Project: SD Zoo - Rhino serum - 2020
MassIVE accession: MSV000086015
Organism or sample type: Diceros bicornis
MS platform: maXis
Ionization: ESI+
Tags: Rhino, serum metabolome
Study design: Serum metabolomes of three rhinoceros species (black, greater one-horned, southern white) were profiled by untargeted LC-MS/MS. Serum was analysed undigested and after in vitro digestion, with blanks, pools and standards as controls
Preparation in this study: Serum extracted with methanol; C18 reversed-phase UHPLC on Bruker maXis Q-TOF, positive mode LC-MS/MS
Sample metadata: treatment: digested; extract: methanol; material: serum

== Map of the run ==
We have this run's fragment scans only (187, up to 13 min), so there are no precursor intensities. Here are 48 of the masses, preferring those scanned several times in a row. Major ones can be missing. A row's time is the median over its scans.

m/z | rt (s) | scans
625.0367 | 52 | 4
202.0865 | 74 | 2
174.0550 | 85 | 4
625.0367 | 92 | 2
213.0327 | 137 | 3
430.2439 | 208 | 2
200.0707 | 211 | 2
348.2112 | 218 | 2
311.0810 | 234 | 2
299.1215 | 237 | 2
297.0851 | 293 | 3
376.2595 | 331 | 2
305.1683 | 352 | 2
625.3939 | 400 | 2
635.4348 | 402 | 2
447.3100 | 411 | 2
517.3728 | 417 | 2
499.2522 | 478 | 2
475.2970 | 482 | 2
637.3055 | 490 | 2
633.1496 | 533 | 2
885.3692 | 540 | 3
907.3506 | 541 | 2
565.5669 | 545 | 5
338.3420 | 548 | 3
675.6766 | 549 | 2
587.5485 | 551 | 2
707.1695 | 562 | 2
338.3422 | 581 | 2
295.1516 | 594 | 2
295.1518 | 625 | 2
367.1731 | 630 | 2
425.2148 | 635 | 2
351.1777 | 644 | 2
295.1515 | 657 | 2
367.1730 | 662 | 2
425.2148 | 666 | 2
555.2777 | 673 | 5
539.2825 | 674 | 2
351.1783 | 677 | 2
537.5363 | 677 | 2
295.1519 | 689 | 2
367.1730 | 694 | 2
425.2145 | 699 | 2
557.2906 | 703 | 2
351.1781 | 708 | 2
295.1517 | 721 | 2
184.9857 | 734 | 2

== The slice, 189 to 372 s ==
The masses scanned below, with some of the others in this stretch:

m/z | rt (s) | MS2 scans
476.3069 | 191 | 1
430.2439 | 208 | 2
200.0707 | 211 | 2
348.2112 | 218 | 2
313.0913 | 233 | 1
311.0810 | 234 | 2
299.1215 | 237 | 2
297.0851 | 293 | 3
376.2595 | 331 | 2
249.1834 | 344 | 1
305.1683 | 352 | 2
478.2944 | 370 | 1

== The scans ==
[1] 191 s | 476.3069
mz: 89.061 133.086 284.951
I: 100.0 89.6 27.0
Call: Tentative composition C20H46NO11+. This scan alone may not settle the call. Some main peaks are unassigned, so the spectrum may be mixed.

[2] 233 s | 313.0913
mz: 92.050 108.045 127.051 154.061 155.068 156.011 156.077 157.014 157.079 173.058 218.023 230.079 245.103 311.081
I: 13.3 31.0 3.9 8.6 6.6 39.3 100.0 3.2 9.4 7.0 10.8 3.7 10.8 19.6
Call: By mass alone: 108.045 C6H6NO+, 92.050 C6H6N+. Ranked ion formulas (unconfirmed): C13H12F3N4O2+ 0.15.

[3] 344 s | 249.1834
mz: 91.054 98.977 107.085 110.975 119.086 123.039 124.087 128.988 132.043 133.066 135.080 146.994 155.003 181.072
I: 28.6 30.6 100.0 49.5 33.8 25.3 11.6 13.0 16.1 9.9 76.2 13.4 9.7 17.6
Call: Tentative composition C16H25O2+. This spectrum alone may not be enough to confirm it.
Assigned peaks: 91.054 C7H7+; 107.085 C8H11+; 119.086 C9H11+; 133.066 C9H9O+; 135.080 C9H11O+

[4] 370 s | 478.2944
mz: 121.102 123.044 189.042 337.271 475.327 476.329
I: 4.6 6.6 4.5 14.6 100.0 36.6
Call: Tentative composition C23H45NO7P+. This scan alone may not settle the call. Some main peaks are unassigned, so the spectrum may be mixed.

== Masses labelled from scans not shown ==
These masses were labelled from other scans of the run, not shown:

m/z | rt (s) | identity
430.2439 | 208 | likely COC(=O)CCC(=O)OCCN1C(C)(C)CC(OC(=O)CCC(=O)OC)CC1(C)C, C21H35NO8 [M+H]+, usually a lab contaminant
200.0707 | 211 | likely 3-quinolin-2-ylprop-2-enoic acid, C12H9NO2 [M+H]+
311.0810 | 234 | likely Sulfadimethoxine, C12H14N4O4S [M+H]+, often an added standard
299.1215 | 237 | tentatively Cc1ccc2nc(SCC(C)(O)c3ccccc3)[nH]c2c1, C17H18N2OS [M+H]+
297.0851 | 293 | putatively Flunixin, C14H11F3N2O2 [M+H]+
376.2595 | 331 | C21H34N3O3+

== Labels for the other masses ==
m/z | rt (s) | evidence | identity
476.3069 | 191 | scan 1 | tentatively C20H46NO11+ (the spectrum may be mixed)
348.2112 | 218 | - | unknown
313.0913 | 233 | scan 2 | unknown
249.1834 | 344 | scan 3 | tentatively C16H25O2+
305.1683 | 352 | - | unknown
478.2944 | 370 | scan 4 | tentatively C23H45NO7P+ (the spectrum may be mixed)